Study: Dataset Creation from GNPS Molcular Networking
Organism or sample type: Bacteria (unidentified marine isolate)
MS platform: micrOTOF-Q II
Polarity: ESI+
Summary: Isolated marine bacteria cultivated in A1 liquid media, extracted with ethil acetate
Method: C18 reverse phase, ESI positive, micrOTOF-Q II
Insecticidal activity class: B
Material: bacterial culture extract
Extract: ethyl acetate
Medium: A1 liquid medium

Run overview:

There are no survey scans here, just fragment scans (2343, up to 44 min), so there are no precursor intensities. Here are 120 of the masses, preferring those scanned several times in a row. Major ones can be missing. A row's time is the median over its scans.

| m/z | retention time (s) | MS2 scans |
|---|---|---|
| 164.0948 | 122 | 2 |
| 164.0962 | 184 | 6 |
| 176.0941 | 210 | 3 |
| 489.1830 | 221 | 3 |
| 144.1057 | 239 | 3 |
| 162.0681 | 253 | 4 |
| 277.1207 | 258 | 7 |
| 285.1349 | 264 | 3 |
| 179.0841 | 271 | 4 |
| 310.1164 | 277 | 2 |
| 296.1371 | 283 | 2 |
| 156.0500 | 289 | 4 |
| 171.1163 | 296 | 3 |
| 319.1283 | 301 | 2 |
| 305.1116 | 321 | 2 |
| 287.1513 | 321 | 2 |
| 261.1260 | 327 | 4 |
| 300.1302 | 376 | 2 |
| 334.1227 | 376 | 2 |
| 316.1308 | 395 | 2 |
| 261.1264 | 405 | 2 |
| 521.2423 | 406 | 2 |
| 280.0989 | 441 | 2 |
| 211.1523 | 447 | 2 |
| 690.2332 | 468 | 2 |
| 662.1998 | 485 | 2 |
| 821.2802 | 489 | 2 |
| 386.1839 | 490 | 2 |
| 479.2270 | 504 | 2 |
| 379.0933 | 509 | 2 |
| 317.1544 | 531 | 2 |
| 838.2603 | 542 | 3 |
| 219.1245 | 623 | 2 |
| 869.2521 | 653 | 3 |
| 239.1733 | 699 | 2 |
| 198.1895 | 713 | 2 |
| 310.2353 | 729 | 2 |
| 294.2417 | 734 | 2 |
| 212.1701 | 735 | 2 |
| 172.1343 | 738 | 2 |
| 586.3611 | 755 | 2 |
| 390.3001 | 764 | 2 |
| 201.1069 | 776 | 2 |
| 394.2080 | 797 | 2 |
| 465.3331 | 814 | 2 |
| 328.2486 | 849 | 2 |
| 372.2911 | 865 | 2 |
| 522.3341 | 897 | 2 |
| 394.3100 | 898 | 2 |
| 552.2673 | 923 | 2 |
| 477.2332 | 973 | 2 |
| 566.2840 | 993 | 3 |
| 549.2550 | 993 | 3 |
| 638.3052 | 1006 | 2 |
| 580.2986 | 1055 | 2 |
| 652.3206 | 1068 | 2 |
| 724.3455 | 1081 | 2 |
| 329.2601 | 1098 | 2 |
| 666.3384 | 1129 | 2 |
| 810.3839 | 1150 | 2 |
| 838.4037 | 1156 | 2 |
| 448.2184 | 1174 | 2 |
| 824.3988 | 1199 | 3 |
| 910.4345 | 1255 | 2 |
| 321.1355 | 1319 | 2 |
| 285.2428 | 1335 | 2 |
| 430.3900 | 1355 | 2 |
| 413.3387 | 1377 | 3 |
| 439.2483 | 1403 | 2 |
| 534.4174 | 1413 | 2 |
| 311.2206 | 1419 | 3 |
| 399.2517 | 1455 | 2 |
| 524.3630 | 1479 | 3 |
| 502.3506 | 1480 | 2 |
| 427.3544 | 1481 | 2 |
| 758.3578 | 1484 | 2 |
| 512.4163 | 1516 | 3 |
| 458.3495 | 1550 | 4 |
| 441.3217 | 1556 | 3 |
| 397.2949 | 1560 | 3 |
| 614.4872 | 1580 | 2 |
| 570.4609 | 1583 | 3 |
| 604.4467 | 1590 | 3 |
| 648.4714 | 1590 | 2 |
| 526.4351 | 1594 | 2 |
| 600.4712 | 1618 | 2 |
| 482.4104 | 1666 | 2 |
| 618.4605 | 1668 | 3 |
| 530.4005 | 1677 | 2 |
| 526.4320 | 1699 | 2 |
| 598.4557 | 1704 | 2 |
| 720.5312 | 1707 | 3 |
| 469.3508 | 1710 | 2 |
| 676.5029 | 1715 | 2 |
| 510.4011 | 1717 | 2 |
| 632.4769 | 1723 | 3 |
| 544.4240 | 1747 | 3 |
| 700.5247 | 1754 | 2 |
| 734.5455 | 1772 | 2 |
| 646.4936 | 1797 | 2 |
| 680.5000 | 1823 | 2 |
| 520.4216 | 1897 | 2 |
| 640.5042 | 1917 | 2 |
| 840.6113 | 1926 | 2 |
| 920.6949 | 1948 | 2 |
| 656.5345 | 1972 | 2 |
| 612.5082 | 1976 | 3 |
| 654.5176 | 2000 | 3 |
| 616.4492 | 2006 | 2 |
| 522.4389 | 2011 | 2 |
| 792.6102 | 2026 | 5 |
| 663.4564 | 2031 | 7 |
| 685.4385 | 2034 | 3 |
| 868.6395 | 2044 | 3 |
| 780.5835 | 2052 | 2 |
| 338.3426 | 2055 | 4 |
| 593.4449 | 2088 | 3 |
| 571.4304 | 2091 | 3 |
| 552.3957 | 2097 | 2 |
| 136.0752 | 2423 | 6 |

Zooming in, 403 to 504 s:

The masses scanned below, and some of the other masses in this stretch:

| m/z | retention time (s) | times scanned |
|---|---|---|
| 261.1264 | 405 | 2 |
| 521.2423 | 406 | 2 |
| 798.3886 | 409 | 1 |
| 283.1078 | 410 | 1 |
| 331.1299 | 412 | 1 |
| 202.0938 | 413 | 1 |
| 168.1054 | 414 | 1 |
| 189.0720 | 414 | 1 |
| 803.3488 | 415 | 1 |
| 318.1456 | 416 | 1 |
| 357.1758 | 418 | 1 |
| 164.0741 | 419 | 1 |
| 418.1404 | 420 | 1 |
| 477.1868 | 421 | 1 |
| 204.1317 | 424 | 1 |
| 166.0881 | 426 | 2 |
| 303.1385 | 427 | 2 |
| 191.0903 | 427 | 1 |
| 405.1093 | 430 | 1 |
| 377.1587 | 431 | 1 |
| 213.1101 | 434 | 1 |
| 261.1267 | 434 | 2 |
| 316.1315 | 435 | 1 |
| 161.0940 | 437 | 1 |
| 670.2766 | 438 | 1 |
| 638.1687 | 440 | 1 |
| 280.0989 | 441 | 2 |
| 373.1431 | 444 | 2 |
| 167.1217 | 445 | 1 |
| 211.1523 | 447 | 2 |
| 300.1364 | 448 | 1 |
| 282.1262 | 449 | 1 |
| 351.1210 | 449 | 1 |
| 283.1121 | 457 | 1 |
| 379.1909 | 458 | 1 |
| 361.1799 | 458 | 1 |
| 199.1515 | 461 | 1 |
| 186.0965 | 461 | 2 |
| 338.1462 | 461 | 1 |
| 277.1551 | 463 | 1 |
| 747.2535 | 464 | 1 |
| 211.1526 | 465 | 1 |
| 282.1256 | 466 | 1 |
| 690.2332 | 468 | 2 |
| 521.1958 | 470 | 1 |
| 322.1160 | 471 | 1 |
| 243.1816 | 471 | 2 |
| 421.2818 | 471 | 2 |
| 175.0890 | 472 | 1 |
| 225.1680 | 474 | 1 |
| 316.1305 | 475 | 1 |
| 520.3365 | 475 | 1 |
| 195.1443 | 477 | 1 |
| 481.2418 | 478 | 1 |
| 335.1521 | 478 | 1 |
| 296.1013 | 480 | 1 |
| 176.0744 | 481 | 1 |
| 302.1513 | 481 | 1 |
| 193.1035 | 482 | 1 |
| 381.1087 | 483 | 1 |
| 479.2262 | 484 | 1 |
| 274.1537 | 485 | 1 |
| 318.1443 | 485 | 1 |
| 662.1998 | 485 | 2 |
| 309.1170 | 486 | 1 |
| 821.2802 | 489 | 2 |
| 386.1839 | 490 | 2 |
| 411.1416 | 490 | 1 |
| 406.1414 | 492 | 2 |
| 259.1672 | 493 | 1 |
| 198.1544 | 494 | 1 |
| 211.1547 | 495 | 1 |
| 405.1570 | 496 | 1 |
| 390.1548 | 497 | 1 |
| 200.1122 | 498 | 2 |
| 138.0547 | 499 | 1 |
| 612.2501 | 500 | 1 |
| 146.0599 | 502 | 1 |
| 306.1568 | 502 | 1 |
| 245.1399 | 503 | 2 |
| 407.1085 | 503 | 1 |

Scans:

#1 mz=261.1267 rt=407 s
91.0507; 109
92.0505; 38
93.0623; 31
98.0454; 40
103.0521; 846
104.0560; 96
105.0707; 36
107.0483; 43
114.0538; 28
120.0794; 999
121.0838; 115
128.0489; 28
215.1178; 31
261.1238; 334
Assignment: Ion formula probably C14H17N2O3+.
Peaks:
  91.0507 = C2H7N2O2+
  103.0521 = C8H7+
  107.0483 = C7H7O+
  120.0794 = C8H10N+
  261.1238 = C14H17N2O3+ (precursor)

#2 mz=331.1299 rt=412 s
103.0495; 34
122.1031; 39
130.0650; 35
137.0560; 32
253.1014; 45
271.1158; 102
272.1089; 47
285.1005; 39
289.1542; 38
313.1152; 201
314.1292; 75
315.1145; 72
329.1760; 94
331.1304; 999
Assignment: Mass differences fit H2O to 313.1152.

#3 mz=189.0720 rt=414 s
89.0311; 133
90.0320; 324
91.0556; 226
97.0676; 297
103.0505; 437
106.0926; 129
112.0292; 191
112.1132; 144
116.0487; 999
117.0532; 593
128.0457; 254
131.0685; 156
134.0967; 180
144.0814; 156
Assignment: By mass alone: 117.0532 C5H9O3+.

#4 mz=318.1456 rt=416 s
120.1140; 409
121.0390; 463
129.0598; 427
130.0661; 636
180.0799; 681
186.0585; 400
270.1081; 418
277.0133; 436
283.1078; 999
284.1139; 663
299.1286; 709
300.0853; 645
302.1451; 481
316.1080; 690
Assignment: Mass differences fit H2O + NH3 to 283.1078. By mass alone: 120.1140 C4H14N3O+.

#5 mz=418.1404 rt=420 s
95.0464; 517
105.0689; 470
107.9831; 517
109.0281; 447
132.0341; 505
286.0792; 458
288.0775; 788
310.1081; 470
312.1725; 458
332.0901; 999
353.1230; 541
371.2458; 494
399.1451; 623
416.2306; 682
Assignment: No annotation.

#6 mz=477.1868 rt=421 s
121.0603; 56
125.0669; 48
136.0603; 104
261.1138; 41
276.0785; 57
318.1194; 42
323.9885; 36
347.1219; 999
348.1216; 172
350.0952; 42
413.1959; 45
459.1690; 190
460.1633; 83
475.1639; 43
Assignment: Formula candidates: C23H29N2O9+, score 0.45.

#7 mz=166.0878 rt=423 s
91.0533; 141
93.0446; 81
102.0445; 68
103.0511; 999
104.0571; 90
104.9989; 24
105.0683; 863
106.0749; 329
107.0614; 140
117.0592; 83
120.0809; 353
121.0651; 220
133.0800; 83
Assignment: Mass differences fit CH3NO to 121.0651, CH2O2 to 120.0809.

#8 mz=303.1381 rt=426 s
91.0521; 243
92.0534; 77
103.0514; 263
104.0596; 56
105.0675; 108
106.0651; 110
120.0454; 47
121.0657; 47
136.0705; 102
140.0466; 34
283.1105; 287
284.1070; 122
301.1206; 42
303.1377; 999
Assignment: By mass alone: 106.0651 C7H8N+. Formula candidates: C13H23N2O4S+, score 0.13.

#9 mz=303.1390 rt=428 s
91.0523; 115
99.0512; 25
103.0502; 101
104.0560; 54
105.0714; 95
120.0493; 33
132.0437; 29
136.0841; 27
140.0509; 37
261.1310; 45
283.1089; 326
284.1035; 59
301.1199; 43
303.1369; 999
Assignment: Formula candidates: C13H23N2O4S+, score 0.13.

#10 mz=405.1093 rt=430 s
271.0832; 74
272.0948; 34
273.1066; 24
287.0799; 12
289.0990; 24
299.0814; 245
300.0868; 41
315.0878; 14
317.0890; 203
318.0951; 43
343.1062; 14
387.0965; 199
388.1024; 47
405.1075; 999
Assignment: Ion formula probably C22H17N2O6+.
Peaks:
  271.0832 = C18H11N2O+
  287.0799 = C18H11N2O2+
  289.0990 = C18H13N2O2+
  299.0814 = C19H11N2O2+
  317.0890 = C19H13N2O3+ loss of C3H4O3
  343.1062 = C21H15N2O3+ loss of CH2O3
  387.0965 = C22H15N2O5+ loss of H2O
  405.1075 = C22H17N2O6+ (precursor)

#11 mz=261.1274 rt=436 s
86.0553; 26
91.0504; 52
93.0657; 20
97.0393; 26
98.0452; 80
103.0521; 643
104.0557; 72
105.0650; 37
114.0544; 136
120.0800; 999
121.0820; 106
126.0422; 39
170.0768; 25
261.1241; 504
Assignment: Ion formula probably C14H17N2O3+.
Peaks:
  91.0504 = C2H7N2O2+
  103.0521 = C8H7+
  114.0544 = C5H8NO2+
  120.0800 = C8H10N+
  261.1241 = C14H17N2O3+ (precursor)

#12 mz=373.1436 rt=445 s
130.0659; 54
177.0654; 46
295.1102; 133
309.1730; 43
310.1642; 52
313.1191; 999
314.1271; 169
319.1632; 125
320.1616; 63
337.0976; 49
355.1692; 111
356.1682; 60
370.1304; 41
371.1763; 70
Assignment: Mass differences fit C2H4O2 to 313.1191. Formula candidates: C19H22ClN4O2+, score 0.24.

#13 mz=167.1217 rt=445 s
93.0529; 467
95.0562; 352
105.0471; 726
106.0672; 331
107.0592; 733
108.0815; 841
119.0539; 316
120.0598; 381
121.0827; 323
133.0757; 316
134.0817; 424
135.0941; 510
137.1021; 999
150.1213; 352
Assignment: Mass differences fit CH4O to 135.0941.

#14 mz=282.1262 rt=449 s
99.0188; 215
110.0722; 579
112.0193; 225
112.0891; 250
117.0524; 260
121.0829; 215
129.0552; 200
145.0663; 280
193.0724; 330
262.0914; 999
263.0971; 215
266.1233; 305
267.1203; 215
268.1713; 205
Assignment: Ion formula probably C16H16N3O2+. This ion alone may not settle the call. Much of the strong signal is not assigned to this ion.

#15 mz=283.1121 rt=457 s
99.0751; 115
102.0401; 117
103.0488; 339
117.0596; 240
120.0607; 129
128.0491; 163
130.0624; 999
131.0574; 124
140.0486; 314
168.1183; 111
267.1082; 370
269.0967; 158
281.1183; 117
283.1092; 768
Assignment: Mass differences fit C6H12O6 to 103.0488.

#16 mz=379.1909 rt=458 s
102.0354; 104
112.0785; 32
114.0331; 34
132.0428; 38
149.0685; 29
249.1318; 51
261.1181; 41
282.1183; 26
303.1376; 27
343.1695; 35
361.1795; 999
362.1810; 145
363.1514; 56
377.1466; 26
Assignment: Mass differences fit H2O to 361.1795. Formula candidates: C16H31N2O6S+, score 0.19.

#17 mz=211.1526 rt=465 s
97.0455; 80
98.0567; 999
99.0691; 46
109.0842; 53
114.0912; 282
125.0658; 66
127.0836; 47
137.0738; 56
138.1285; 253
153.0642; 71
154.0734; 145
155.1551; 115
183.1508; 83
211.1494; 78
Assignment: Not annotated.

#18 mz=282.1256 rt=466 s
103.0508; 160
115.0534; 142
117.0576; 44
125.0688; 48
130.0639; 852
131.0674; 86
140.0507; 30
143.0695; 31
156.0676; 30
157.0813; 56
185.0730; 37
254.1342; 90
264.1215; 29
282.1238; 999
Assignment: Ion formula probably C16H16N3O2+.
Peaks:
  103.0508 = C3H7N2O2+
  115.0534 = C9H7+
  125.0688 = C6H9N2O+
  130.0639 = C9H8N+
  282.1238 = C16H16N3O2+ (precursor)

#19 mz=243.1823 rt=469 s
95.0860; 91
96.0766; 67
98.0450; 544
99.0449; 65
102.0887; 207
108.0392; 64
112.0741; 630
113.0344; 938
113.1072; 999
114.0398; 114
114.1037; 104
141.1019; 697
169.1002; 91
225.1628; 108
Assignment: By mass alone: 113.1072 C6H13N2+, 95.0860 C7H11+. Formula candidates: C11H23N4O2+, score 0.22.

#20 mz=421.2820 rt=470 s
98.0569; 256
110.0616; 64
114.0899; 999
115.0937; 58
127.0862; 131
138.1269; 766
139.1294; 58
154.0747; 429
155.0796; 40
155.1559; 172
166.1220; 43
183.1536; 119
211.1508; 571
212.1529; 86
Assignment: Ion formula probably C22H37N4O4+.
Peaks:
  114.0899 = C6H12NO+
  127.0862 = C6H11N2O+
  138.1269 = C9H16N+
  166.1220 = C10H16NO+

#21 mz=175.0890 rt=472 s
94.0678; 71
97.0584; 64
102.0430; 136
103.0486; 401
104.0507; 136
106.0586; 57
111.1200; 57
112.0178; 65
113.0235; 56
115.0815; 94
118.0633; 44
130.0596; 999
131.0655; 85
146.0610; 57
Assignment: Ion C10H11N2O+, likely [M+H]+ of C10H10N2O; structure open. Much of the strong signal is not assigned to this ion.

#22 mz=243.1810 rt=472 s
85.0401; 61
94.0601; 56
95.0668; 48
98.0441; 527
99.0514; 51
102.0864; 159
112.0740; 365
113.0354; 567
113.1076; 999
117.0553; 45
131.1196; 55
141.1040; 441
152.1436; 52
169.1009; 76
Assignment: By mass alone: 152.1436 C10H18N+, 113.1076 C6H13N2+, 85.0401 C3H5N2O+.

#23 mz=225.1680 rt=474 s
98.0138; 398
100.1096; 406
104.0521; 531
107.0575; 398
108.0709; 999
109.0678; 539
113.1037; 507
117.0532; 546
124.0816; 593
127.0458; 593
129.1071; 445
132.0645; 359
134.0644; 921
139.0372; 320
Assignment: No confident match or formula.

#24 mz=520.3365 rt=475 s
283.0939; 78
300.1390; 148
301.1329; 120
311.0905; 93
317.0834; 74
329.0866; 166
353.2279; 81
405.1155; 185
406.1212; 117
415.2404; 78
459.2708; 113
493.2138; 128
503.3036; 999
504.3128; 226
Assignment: [M+NH4]+ of C22H46O12; best candidate, uncertain: undecaethylene glycol, OCCOCCOCCOCCOCCOCCOCCOCCOCCOCCOCCO. A better scan would help confirm this.
Candidates for C22H46O12 [M+NH4]+, with the chance of each:
  undecaethylene glycol, OCCOCCOCCOCCOCCOCCOCCOCCOCCOCCOCCO 67%
  other 33%
Peaks:
  503.3036 = C22H47O12+ loss of NH3

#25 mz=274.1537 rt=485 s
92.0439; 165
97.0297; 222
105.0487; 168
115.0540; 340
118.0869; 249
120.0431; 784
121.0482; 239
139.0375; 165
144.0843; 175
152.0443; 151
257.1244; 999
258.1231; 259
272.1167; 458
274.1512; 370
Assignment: Mass differences fit NH3 to 257.1244. By mass alone: 118.0869 C5H12NO2+, 97.0297 C5H5O2+.

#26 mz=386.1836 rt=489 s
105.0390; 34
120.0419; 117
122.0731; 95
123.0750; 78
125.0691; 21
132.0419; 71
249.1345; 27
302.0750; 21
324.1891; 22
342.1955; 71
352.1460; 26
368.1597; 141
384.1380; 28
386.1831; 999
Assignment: Ion formula probably C19H24N5O4+. A better scan would help confirm this.
Peaks:
  123.0750 = C3H11N2O3+
  386.1831 = C19H24N5O4+ (precursor)

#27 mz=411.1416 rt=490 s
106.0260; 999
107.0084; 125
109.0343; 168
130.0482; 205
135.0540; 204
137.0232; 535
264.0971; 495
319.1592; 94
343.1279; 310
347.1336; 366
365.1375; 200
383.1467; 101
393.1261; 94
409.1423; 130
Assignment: Mass differences fit CO to 383.1467, CH2O2 to 365.1375. Formula candidates: C19H27N2O4S2+, score 0.25.

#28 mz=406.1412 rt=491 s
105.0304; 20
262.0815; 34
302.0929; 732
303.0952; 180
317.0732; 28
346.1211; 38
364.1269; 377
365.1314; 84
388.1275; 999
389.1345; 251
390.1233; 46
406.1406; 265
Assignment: Mass differences fit H2O to 388.1275, C2H2O to 364.1269. Formula candidates: C20H19F3N3O3+, score 0.55; C22H20N3O5+, score 0.33. Top candidate: [M+H]+ of C20H18F3N3O3. Assuming C20H19F3N3O3+: peaks explained: 388.1275 C20H17F3N3O2+, 364.1269 C18H17F3N3O2+, 302.0929 C15H13FN3O3+.

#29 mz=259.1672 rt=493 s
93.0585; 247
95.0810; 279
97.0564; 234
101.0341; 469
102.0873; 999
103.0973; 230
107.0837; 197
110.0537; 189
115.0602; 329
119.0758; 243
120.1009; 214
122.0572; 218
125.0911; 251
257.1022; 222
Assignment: By mass alone: 120.1009 C5H14NO2+, 103.0973 C3H11N4+.

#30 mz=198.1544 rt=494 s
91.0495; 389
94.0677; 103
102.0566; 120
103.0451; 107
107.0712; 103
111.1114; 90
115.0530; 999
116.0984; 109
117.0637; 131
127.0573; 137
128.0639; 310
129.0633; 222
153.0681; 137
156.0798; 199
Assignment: Unassigned.

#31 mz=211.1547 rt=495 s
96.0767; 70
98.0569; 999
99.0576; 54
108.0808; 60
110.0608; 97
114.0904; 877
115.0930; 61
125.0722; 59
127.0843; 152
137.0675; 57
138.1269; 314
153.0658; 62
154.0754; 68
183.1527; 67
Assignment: By mass alone: 125.0722 C6H9N2O+, 108.0808 C7H10N+. Formula candidates: C10H19N4O+, score 0.09.

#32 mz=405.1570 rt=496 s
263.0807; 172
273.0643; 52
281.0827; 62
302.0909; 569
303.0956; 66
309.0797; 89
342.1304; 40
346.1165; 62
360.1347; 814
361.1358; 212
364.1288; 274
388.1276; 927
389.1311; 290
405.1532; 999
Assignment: Mass differences fit NH3 to 388.1276, CH3NO to 360.1347. Formula candidates: C22H21N4O4+, score 0.69. Top candidate: [M+H]+ of C22H20N4O4. Assuming C22H21N4O4+: assigned product ions: 388.1276 C22H18N3O4+, 364.1288 C20H18N3O4+, 360.1347 C21H18N3O3+, 346.1165 C20H16N3O3+, 302.0909 C18H12N3O2+, 273.0643 C17H9N2O2+, 263.0807 C16H11N2O2+.

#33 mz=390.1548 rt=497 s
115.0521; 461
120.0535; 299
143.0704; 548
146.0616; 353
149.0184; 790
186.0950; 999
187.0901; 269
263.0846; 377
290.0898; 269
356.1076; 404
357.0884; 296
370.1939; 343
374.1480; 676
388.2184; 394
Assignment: Unknown.

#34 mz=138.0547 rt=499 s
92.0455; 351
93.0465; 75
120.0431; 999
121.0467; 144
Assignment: Composition C7H8NO2+; not identified further. Likely class: Benzene and substituted derivatives. A better scan would help confirm this.
Peaks:
  120.0431 = C7H6NO+ loss of H2O

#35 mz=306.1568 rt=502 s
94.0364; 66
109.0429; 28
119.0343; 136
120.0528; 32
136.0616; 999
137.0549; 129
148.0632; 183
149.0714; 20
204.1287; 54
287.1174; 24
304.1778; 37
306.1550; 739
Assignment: No confident match or formula.

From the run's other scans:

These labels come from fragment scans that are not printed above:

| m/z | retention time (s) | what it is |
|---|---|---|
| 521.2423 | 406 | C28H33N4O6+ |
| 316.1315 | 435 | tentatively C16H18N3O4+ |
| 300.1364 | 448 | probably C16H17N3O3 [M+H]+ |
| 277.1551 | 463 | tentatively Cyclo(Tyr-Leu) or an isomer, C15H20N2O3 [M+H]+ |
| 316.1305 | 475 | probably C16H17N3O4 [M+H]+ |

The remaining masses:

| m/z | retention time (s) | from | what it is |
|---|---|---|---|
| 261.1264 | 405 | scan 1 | tentatively C14H17N2O3+ |
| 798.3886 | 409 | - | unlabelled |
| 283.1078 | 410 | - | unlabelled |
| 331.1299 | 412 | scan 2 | unlabelled |
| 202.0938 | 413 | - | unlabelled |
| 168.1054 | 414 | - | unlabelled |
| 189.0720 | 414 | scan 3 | unlabelled |
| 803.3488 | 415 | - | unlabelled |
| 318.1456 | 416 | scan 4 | unlabelled |
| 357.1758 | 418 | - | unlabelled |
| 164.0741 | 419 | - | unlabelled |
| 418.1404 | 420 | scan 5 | unlabelled |
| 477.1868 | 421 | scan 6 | unlabelled |
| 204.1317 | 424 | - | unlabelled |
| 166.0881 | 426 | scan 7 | unlabelled |
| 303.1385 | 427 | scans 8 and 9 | unlabelled |
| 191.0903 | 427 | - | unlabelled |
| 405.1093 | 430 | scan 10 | tentatively C22H17N2O6+ |
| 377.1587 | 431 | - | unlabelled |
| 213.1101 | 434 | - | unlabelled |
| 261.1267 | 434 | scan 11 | tentatively C14H17N2O3+ |
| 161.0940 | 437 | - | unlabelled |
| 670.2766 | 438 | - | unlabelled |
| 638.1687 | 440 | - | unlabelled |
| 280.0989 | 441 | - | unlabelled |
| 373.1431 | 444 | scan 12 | unlabelled |
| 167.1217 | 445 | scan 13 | unlabelled |
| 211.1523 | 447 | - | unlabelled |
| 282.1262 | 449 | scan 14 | tentatively C16H16N3O2+ (the spectrum may be mixed) |
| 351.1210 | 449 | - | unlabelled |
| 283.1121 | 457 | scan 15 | unlabelled |
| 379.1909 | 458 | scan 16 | unlabelled |
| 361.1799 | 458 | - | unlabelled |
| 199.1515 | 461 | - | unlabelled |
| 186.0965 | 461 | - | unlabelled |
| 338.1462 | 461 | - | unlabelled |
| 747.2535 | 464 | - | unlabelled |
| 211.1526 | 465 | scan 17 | unlabelled |
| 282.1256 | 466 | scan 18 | tentatively C16H16N3O2+ |
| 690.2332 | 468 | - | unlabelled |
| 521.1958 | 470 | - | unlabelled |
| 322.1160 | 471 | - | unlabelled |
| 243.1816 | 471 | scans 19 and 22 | unlabelled |
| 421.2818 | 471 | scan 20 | tentatively C22H37N4O4+ |
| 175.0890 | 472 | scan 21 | probably C10H10N2O [M+H]+ (the spectrum may be mixed) |
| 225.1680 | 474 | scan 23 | unlabelled |
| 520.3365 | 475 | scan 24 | tentatively undecaethylene glycol, C22H46O12 [M+NH4]+, usually a lab contaminant |
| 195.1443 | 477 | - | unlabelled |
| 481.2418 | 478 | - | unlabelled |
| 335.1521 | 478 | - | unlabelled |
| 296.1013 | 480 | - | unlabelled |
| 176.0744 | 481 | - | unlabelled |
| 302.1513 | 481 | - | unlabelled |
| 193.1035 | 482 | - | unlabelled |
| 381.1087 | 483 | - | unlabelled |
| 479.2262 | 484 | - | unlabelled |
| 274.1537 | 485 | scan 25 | unlabelled |
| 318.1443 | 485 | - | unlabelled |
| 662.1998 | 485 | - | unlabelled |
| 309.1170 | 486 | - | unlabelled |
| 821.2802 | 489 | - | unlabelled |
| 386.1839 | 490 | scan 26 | tentatively C19H24N5O4+ |
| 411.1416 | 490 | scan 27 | unlabelled |
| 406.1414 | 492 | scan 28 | unlabelled |
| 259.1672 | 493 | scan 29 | unlabelled |
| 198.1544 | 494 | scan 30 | unlabelled |
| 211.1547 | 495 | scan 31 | unlabelled |
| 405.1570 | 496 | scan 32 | unlabelled |
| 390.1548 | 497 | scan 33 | unlabelled |
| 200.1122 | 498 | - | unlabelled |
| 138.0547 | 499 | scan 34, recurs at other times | probably C7H8NO2+ (perhaps background, or a peak's tail) |
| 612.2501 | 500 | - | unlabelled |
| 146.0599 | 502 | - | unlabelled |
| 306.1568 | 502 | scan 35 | unlabelled |
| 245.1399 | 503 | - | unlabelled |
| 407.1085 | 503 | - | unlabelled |